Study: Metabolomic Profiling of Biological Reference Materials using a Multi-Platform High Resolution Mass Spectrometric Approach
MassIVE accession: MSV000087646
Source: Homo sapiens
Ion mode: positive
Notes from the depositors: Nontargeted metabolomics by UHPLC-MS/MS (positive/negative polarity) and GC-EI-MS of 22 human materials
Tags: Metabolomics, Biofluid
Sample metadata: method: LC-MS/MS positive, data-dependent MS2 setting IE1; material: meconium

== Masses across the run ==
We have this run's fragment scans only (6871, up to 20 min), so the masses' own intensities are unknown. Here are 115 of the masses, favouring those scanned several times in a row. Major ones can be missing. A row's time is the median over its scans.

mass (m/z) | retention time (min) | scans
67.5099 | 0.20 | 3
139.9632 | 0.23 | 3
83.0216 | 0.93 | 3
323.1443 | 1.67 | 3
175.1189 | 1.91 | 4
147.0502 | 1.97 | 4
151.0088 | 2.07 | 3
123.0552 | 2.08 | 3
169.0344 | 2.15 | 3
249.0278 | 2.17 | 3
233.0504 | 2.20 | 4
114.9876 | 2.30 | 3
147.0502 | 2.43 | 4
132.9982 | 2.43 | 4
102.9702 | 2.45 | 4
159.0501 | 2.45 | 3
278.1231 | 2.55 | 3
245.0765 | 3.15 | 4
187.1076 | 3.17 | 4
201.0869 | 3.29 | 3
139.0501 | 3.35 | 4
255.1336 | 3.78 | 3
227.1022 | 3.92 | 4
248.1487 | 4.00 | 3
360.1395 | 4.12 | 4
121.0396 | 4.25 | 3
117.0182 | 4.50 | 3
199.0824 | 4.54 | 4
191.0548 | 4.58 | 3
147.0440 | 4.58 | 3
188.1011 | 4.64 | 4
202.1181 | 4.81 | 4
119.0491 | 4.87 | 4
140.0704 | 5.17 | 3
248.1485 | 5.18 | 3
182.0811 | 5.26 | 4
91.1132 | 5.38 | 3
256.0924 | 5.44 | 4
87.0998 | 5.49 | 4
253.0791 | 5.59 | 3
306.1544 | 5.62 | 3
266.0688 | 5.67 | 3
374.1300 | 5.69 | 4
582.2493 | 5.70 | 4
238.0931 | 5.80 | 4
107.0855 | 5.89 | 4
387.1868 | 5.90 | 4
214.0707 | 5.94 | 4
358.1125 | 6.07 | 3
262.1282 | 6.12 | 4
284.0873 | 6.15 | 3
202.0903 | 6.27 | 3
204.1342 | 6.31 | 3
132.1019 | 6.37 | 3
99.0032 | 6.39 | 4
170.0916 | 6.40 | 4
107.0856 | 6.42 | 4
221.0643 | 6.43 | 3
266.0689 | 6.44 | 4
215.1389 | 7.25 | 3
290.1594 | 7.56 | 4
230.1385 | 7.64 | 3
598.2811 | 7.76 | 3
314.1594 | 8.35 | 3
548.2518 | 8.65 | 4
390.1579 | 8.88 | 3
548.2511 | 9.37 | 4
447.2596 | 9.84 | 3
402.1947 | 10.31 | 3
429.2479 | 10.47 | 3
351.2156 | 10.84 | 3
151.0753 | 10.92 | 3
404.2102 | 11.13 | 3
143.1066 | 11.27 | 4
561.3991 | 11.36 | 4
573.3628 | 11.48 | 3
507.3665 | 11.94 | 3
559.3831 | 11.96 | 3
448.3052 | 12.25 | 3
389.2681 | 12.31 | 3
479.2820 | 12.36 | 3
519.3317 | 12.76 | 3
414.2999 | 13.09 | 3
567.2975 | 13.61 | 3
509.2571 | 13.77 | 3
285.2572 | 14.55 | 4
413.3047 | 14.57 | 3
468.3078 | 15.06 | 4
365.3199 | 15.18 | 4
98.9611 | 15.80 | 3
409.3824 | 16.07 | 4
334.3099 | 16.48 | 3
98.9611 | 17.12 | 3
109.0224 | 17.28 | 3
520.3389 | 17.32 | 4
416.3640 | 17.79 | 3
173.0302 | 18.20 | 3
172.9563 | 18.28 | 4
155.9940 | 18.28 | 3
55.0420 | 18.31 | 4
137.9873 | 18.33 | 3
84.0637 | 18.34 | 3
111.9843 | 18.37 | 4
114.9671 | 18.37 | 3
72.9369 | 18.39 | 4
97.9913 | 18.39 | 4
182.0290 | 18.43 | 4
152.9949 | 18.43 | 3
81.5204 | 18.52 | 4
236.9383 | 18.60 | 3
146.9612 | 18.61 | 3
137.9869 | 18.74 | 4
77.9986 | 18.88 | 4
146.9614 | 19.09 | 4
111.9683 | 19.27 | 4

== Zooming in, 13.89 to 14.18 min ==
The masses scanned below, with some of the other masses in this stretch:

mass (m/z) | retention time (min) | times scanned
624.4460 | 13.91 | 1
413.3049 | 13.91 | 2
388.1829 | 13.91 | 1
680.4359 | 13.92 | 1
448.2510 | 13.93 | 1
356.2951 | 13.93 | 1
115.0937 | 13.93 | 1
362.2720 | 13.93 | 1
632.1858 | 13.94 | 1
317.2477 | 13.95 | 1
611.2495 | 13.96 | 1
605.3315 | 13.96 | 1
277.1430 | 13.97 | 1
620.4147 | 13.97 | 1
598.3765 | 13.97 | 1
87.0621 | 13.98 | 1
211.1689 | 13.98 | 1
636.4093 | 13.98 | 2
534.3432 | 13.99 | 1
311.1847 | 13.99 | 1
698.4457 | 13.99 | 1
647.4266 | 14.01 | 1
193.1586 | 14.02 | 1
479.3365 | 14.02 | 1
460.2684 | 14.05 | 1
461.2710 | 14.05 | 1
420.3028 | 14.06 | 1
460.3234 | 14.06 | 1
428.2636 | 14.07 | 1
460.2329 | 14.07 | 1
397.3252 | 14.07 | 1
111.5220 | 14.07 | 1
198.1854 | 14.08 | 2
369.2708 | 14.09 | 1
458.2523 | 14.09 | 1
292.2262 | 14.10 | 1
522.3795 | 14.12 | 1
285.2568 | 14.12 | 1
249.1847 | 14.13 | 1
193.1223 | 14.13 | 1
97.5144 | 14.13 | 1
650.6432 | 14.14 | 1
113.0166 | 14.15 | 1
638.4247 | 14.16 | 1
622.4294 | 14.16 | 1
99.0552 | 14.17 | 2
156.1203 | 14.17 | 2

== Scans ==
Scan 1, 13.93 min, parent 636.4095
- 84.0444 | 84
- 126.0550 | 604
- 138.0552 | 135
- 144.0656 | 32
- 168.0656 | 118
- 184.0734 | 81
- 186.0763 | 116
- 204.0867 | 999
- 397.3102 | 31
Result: Precursor ion composition C35H58NO9+; no structure assigned.
Annotated peaks:
  204.0867 = C8H14NO5+
  186.0763 = C8H12NO4+
  168.0656 = C8H10NO3+
  138.0552 = C7H8NO2+
  126.0550 = C6H8NO2+
  84.0444 = C4H6NO+

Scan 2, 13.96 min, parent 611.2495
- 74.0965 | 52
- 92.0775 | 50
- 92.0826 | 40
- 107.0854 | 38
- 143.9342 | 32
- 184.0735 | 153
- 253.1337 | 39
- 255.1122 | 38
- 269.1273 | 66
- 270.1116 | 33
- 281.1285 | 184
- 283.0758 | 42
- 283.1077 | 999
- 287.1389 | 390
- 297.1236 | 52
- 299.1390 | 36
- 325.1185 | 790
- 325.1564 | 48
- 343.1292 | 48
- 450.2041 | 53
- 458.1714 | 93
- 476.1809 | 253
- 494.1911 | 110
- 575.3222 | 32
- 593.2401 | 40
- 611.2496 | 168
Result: C34H35N4O7+; most likely C34H34N4O7 as [M+H]+. No structure assigned. Likely class: Tetrapyrroles and derivatives.
Annotated peaks:
  611.2496 = precursor
  593.2401 = C34H33N4O6+ (loss of H2O)
  494.1911 = C26H28N3O7+
  476.1809 = C26H26N3O6+
  458.1714 = C26H24N3O5+
  343.1292 = C18H19N2O5+
  325.1185 = C18H17N2O4+
  297.1236 = C17H17N2O3+
  287.1389 = C16H19N2O3+
  283.1077 = C16H15N2O3+
  283.0758 = C20H11O2+
  281.1285 = C17H17N2O2+
  74.0965 = C4H12N+
Candidates for C34H34N4O7 [M+H]+, with the chance of each:
  C=CC1=C(C)C(=O)N=C1C=c1[nH]c(=Cc2[nH]c(C(=O)c3[nH]c(C=O)c(C=C)c3C)c(C)c2CCC(=O)O)c(CCC(=O)O)c1C 0.15
  C=CC1=C(C)C(C=c2[nH]c(=Cc3[nH]c(C(=O)c4[nH]c(C=O)c(C)c4C=C)c(C)c3CCC(=O)O)c(CCC(=O)O)c2C)=NC1=O 0.07
  C=CC1=C(C)C(C(=O)C2N=C(C=C3NC(=O)C(C)=C3CCC(=O)O)C(CCC(=O)O)=C2C)=NC1=Cc1[nH]c(C=O)c(C=C)c1C 0.04
  other 0.74

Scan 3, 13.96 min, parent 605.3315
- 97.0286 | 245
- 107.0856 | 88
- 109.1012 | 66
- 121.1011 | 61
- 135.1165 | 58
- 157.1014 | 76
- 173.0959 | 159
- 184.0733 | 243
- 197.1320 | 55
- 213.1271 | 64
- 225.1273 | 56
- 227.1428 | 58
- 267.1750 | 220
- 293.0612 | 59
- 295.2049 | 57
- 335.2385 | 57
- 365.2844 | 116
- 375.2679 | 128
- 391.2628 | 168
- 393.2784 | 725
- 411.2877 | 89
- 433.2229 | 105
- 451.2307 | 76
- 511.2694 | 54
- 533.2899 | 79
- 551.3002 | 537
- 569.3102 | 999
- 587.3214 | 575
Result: Ion formula C33H49O10+; adduct and structure open. Likely class: Steroids and steroid derivatives.
Annotated peaks:
  587.3214 = C33H47O9+ (loss of H2O)
  569.3102 = C33H45O8+ (loss of 2 H2O)
  551.3002 = C33H43O7+ (loss of 3 H2O)
  533.2899 = C33H41O6+
  511.2694 = C30H39O7+
  433.2229 = C24H33O7+
  393.2784 = C27H37O2+
  391.2628 = C27H35O2+
  375.2679 = C27H35O+
  365.2844 = C26H37O+
  295.2049 = C21H27O+
  267.1750 = C19H23O+
  227.1428 = C16H19O+
  225.1273 = C16H17O+
  213.1271 = C15H17O+
  197.1320 = C15H17+
  173.0959 = C12H13O+
  157.1014 = C12H13+
  135.1165 = C10H15+
  121.1011 = C9H13+
  109.1012 = C8H13+
  107.0856 = C8H11+
  97.0286 = C5H5O2+

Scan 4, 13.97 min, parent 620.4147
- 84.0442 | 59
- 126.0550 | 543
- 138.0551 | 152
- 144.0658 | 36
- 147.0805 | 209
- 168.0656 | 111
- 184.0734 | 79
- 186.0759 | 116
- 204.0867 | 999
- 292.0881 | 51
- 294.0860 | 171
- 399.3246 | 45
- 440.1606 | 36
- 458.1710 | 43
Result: Ion formula probably C35H58NO8+.
Annotated peaks:
  399.3246 = C27H43O2+
  204.0867 = C8H14NO5+
  186.0759 = C8H12NO4+
  168.0656 = C8H10NO3+
  147.0805 = C10H11O+
  138.0551 = C7H8NO2+
  126.0550 = C6H8NO2+
  84.0442 = C4H6NO+

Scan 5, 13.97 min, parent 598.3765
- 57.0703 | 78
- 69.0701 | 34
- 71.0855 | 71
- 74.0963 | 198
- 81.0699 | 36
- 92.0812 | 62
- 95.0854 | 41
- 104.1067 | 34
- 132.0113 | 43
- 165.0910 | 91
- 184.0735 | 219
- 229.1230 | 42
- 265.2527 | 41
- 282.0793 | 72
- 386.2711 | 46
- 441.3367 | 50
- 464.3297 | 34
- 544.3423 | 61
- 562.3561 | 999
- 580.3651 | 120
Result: Ion formula probably C32H56NO7S+.
Annotated peaks:
  580.3651 = C32H54NO6S+ (loss of H2O)
  562.3561 = C32H52NO5S+ (loss of 2 H2O)
  441.3367 = C29H45O3+
  386.2711 = C21H40NO3S+
  282.0793 = C13H16NO4S+
  265.2527 = C18H33O+
  229.1230 = C15H17O2+
  165.0910 = C10H13O2+
  132.0113 = C4H6NO2S+
  95.0854 = C7H11+
  74.0963 = C4H12N+
  71.0855 = C5H11+
  57.0703 = C4H9+

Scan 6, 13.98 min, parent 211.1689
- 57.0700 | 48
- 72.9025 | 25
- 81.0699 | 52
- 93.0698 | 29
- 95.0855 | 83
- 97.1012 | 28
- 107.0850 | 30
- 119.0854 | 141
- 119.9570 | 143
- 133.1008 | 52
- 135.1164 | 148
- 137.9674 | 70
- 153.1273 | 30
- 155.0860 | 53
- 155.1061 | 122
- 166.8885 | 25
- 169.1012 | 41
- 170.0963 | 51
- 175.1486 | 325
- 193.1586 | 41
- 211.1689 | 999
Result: Ion formula C13H23O2+; adduct and structure open.
Annotated peaks:
  211.1689 = precursor
  193.1586 = C13H21O+ (loss of H2O)
  175.1486 = C13H19+ (loss of 2 H2O)
  155.1061 = C9H15O2+ (loss of C4H8)
  153.1273 = C10H17O+ (loss of C3H6O)
  135.1164 = C10H15+ (loss of C3H8O2)
  133.1008 = C10H13+
  107.0850 = C8H11+
  97.1012 = C7H13+
  95.0855 = C7H11+
  93.0698 = C7H9+
  81.0699 = C6H9+
  57.0700 = C4H9+

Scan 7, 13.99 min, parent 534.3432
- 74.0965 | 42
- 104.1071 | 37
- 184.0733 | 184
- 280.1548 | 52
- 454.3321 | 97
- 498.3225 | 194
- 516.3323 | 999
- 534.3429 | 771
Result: Ion formula probably C30H48NO7+.
Annotated peaks:
  534.3429 = precursor
  516.3323 = C30H46NO6+ (loss of H2O)
  498.3225 = C30H44NO5+ (loss of 2 H2O)
  454.3321 = C29H44NO3+ (loss of CH4O4)
  280.1548 = C15H22NO4+
  74.0965 = C4H12N+

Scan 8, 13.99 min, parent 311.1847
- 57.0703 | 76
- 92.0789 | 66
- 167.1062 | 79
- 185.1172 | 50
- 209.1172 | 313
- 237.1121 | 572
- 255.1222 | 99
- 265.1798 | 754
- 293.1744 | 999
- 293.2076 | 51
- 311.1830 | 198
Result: Ion formula C17H27O5+; adduct and structure open.
Annotated peaks:
  311.1830 = precursor
  293.1744 = C17H25O4+ (loss of H2O)
  265.1798 = C16H25O3+ (loss of CH2O2)
  255.1222 = C13H19O5+ (loss of C4H8)
  237.1121 = C13H17O4+ (loss of C4H10O)
  209.1172 = C12H17O3+
  185.1172 = C10H17O3+
  167.1062 = C10H15O2+
  57.0703 = C4H9+

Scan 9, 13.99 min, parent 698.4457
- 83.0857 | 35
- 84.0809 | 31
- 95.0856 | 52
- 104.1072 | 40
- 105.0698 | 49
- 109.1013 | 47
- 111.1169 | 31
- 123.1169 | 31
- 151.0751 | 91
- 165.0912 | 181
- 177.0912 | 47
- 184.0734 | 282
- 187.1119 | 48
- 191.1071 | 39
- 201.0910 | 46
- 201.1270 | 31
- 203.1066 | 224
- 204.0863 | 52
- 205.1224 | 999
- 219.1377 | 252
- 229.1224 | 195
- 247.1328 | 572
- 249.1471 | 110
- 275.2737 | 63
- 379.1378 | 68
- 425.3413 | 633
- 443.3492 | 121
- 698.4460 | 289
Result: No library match. Formula candidates: C37H64NO11+ 0.62. The first would be C37H60O11 as [M+NH4]+. Assuming C37H64NO11+: assigned product ions: 425.3413 C29H45O2+, 379.1378 C19H23O8+, 275.2737 C20H35+, 247.1328 C15H19O3+, 229.1224 C15H17O2+, 219.1377 C14H19O2+, 205.1224 C13H17O2+, 204.0863 C8H14NO5+, 203.1066 C13H15O2+, 201.0910 C13H13O2+, 187.1119 C13H15O+, 177.0912 C11H13O2+, 165.0912 C10H13O2+, 151.0751 C9H11O2+, 109.1013 C8H13+, 105.0698 C8H9+, 95.0856 C7H11+.

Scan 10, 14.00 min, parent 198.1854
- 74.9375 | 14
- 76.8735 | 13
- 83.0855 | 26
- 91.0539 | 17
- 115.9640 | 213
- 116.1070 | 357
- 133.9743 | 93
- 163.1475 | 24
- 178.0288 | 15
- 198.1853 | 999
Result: Ion formula C12H24NO+; adduct and structure open. A better scan would help confirm this.
Annotated peaks:
  198.1853 = precursor
  163.1475 = C12H19+ (loss of H2O + NH3)
  116.1070 = C6H14NO+ (loss of C6H10)
  91.0539 = C7H7+
  83.0855 = C6H11+

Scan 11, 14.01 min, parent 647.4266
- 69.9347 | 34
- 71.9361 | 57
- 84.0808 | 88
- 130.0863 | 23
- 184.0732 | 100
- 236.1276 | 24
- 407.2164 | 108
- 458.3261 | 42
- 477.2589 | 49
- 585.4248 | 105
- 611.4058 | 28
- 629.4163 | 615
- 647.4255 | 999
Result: Ion formula probably C36H59N2O8+.
Annotated peaks:
  647.4255 = precursor
  629.4163 = C36H57N2O7+ (loss of H2O)
  611.4058 = C36H55N2O6+ (loss of 2 H2O)
  585.4248 = C35H57N2O5+ (loss of CH2O3)
  477.2589 = C25H37N2O7+
  458.3261 = C28H44NO4+
  407.2164 = C21H31N2O6+
  84.0808 = C5H10N+

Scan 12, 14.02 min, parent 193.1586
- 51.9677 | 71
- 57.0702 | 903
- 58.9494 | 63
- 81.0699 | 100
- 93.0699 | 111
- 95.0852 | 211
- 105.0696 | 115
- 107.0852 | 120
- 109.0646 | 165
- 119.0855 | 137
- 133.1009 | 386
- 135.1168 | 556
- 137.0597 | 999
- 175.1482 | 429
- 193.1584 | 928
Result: Ion formula C13H21O+; adduct and structure open. Likely class: Prenol lipids.
Annotated peaks:
  193.1584 = precursor
  175.1482 = C13H19+ (loss of H2O)
  135.1168 = C10H15+ (loss of C3H6O)
  133.1009 = C10H13+ (loss of C3H8O)
  119.0855 = C9H11+ (loss of C4H10O)
  109.0646 = C7H9O+ (loss of C6H12)
  107.0852 = C8H11+ (loss of C5H10O)
  105.0696 = C8H9+ (loss of C5H12O)
  95.0852 = C7H11+ (loss of C6H10O)
  93.0699 = C7H9+
  81.0699 = C6H9+
  57.0702 = C4H9+

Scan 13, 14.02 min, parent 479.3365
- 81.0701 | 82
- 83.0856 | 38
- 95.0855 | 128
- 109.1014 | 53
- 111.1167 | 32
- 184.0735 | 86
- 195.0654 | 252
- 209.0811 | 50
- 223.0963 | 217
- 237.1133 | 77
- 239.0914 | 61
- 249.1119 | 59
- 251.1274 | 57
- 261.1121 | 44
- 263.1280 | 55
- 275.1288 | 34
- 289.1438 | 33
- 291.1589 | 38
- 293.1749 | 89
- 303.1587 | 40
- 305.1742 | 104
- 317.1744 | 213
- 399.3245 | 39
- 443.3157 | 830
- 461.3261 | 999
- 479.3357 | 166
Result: Ion formula C28H47O6+; adduct and structure open.
Annotated peaks:
  479.3357 = precursor
  461.3261 = C28H45O5+ (loss of H2O)
  443.3157 = C28H43O4+ (loss of 2 H2O)
  305.1742 = C18H25O4+
  293.1749 = C17H25O4+
  263.1280 = C15H19O4+
  261.1121 = C15H17O4+
  251.1274 = C14H19O4+
  249.1119 = C14H17O4+
  239.0914 = C12H15O5+
  223.0963 = C12H15O4+
  209.0811 = C11H13O4+
  195.0654 = C10H11O4+
  109.1014 = C8H13+
  95.0855 = C7H11+
  81.0701 = C6H9+

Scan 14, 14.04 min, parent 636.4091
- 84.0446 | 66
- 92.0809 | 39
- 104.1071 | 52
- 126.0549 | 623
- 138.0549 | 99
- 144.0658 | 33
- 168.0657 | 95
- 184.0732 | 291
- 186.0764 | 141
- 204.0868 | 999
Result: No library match. Formula candidates: C35H58NO9+ 0.62. Assuming C35H58NO9+: fragments: 204.0868 C8H14NO5+, 186.0764 C8H12NO4+, 168.0657 C8H10NO3+.

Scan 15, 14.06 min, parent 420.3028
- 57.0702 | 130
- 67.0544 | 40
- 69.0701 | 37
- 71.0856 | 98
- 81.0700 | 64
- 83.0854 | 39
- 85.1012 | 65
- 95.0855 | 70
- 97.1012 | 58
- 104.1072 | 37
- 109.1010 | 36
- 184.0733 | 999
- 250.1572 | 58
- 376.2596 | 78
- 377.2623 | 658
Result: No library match. No confident formula. By mass alone: 97.1012 C7H13+, 95.0855 C7H11+, 85.1012 C6H13+, 81.0700 C6H9+, 71.0856 C5H11+, 57.0702 C4H9+.

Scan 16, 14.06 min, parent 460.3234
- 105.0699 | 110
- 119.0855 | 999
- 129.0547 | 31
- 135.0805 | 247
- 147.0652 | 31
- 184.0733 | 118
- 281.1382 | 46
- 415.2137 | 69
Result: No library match. Formula candidates: C22H47NNaO7+ 0.10. By mass alone: 135.0805 C9H11O+, 119.0855 C9H11+, 105.0699 C8H9+.

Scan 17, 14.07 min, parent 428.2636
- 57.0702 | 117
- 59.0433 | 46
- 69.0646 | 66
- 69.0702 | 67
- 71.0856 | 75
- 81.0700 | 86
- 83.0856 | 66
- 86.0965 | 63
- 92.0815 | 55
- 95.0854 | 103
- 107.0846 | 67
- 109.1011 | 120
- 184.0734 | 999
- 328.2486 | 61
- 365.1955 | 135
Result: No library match. No confident formula. By mass alone: 109.1011 C8H13+, 95.0854 C7H11+, 86.0965 C5H12N+, 83.0856 C6H11+, 81.0700 C6H9+, 71.0856 C5H11+, 69.0702 C5H9+, 57.0702 C4H9+.

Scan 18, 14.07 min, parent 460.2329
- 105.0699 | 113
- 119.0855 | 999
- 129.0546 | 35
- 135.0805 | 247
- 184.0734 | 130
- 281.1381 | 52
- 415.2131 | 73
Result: Ion formula probably C25H34NO7+.
Annotated peaks:
  281.1381 = C15H21O5+
  135.0805 = C9H11O+
  119.0855 = C9H11+
  105.0699 = C8H9+

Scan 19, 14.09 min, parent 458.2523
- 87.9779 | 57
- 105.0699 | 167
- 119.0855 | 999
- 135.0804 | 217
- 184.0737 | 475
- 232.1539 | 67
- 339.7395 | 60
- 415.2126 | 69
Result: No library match. No confident formula. By mass alone: 135.0804 C9H11O+, 119.0855 C9H11+, 105.0699 C8H9+.

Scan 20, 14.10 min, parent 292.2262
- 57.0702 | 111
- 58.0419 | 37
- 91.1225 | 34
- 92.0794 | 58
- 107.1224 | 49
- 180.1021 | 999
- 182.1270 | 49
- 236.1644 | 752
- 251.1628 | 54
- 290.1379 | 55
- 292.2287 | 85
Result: C18H30NO2+; most likely C18H29NO2 as [M+H]+. No structure assigned. Likely class: Benzene and substituted derivatives.
Annotated peaks:
  292.2287 = precursor
  236.1644 = C14H22NO2+ (loss of C4H8)
  180.1021 = C10H14NO2+
  57.0702 = C4H9+
Candidates for C18H29NO2 [M+H]+, with the chance of each:
  3-(3,5-ditert-butyl-4-hydroxyphenyl)-2-methylpropanamide, CC(Cc1cc(C(C)(C)C)c(O)c(C(C)(C)C)c1)C(N)=O 0.13
  other 0.87

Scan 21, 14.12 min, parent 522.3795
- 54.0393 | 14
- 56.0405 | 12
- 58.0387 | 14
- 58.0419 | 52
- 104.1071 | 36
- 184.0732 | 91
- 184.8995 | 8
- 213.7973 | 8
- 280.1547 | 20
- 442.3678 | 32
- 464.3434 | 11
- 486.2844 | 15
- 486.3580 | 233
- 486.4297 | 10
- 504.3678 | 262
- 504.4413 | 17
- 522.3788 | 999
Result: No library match. No confident formula. Neutral losses: 2 H2O to 486.3580. By mass alone: 104.1071 C5H14NO+.

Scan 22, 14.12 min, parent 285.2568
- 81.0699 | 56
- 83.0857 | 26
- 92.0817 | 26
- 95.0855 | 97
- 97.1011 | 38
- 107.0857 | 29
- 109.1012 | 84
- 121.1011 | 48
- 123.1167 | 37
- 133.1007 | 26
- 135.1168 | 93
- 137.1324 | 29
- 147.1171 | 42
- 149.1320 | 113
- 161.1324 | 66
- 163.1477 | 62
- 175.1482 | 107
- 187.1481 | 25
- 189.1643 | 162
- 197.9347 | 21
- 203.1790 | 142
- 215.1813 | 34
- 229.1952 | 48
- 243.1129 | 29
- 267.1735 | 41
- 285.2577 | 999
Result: Tentatively pregnanediol, CC(O)C1CCC2C3CCC4CC(O)CCC4(C)C3CCC12C (C21H36O2, [M+H-2H2O]+).
Annotated peaks:
  285.2577 = precursor
  229.1952 = C17H25+ (loss of C4H8)
  203.1790 = C15H23+ (loss of C6H10)
  189.1643 = C14H21+ (loss of C7H12)
  187.1481 = C14H19+ (loss of C7H14)
  175.1482 = C13H19+
  163.1477 = C12H19+
  161.1324 = C12H17+
  149.1320 = C11H17+
  147.1171 = C11H15+
  137.1324 = C10H17+
  135.1168 = C10H15+
  133.1007 = C10H13+
  123.1167 = C9H15+
  121.1011 = C9H13+
  109.1012 = C8H13+
  107.0857 = C8H11+
  97.1011 = C7H13+
  95.0855 = C7H11+
  83.0857 = C6H11+
  81.0699 = C6H9+
Candidates for C21H36O2 [M+H-2H2O]+, with the chance of each:
  pregnanediol, CC(O)C1CCC2C3CCC4CC(O)CCC4(C)C3CCC12C 0.51
  other 0.49

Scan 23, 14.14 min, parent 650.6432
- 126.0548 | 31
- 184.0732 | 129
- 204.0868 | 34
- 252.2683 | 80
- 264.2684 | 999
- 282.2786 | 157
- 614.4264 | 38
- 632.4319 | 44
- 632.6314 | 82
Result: Level 3: Cer 18:1;O2/24:0 | C42H83NO3 | [M+H]+.
Annotated peaks:
  282.2786 = C18H36NO+
  264.2684 = C18H34N+
  252.2683 = C17H34N+

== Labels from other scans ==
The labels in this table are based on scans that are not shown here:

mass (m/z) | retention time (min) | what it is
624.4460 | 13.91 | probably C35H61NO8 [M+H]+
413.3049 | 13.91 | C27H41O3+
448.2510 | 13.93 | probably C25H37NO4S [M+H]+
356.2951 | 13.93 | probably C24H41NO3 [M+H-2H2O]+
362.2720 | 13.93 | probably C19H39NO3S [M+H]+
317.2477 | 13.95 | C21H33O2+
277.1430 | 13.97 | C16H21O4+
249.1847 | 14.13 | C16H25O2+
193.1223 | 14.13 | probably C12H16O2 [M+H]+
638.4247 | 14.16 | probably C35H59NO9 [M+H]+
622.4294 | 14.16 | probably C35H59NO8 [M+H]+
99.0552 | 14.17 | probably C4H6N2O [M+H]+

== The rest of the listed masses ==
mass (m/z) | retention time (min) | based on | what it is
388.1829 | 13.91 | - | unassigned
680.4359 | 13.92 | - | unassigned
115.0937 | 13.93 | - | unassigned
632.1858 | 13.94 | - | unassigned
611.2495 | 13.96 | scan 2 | probably C34H34N4O7 [M+H]+
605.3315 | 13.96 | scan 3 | C33H49O10+
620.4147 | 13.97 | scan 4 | tentatively C35H58NO8+
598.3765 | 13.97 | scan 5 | tentatively C32H56NO7S+
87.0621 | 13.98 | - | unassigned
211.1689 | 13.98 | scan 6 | C13H23O2+
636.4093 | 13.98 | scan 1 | C35H58NO9+
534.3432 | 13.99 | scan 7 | tentatively C30H48NO7+
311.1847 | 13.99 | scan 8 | C17H27O5+
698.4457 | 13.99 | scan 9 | unassigned
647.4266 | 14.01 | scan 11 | tentatively C36H59N2O8+
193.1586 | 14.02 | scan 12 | C13H21O+
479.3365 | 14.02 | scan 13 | C28H47O6+
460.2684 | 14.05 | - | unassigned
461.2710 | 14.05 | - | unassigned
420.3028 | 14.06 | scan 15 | unassigned
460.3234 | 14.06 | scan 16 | unassigned
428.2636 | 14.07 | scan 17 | unassigned
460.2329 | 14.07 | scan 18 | tentatively C25H34NO7+
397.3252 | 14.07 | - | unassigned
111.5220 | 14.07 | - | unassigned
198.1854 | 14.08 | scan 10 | probably C12H24NO+
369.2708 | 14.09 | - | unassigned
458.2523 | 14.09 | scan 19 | unassigned
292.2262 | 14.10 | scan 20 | probably C18H29NO2 [M+H]+
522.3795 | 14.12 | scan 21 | unassigned
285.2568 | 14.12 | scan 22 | tentatively pregnanediol, C21H36O2 [M+H-2H2O]+
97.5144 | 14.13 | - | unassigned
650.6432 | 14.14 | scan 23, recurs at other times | Cer 18:1;O2/24:0, C42H83NO3 [M+H]+ (perhaps background, or a peak's tail)
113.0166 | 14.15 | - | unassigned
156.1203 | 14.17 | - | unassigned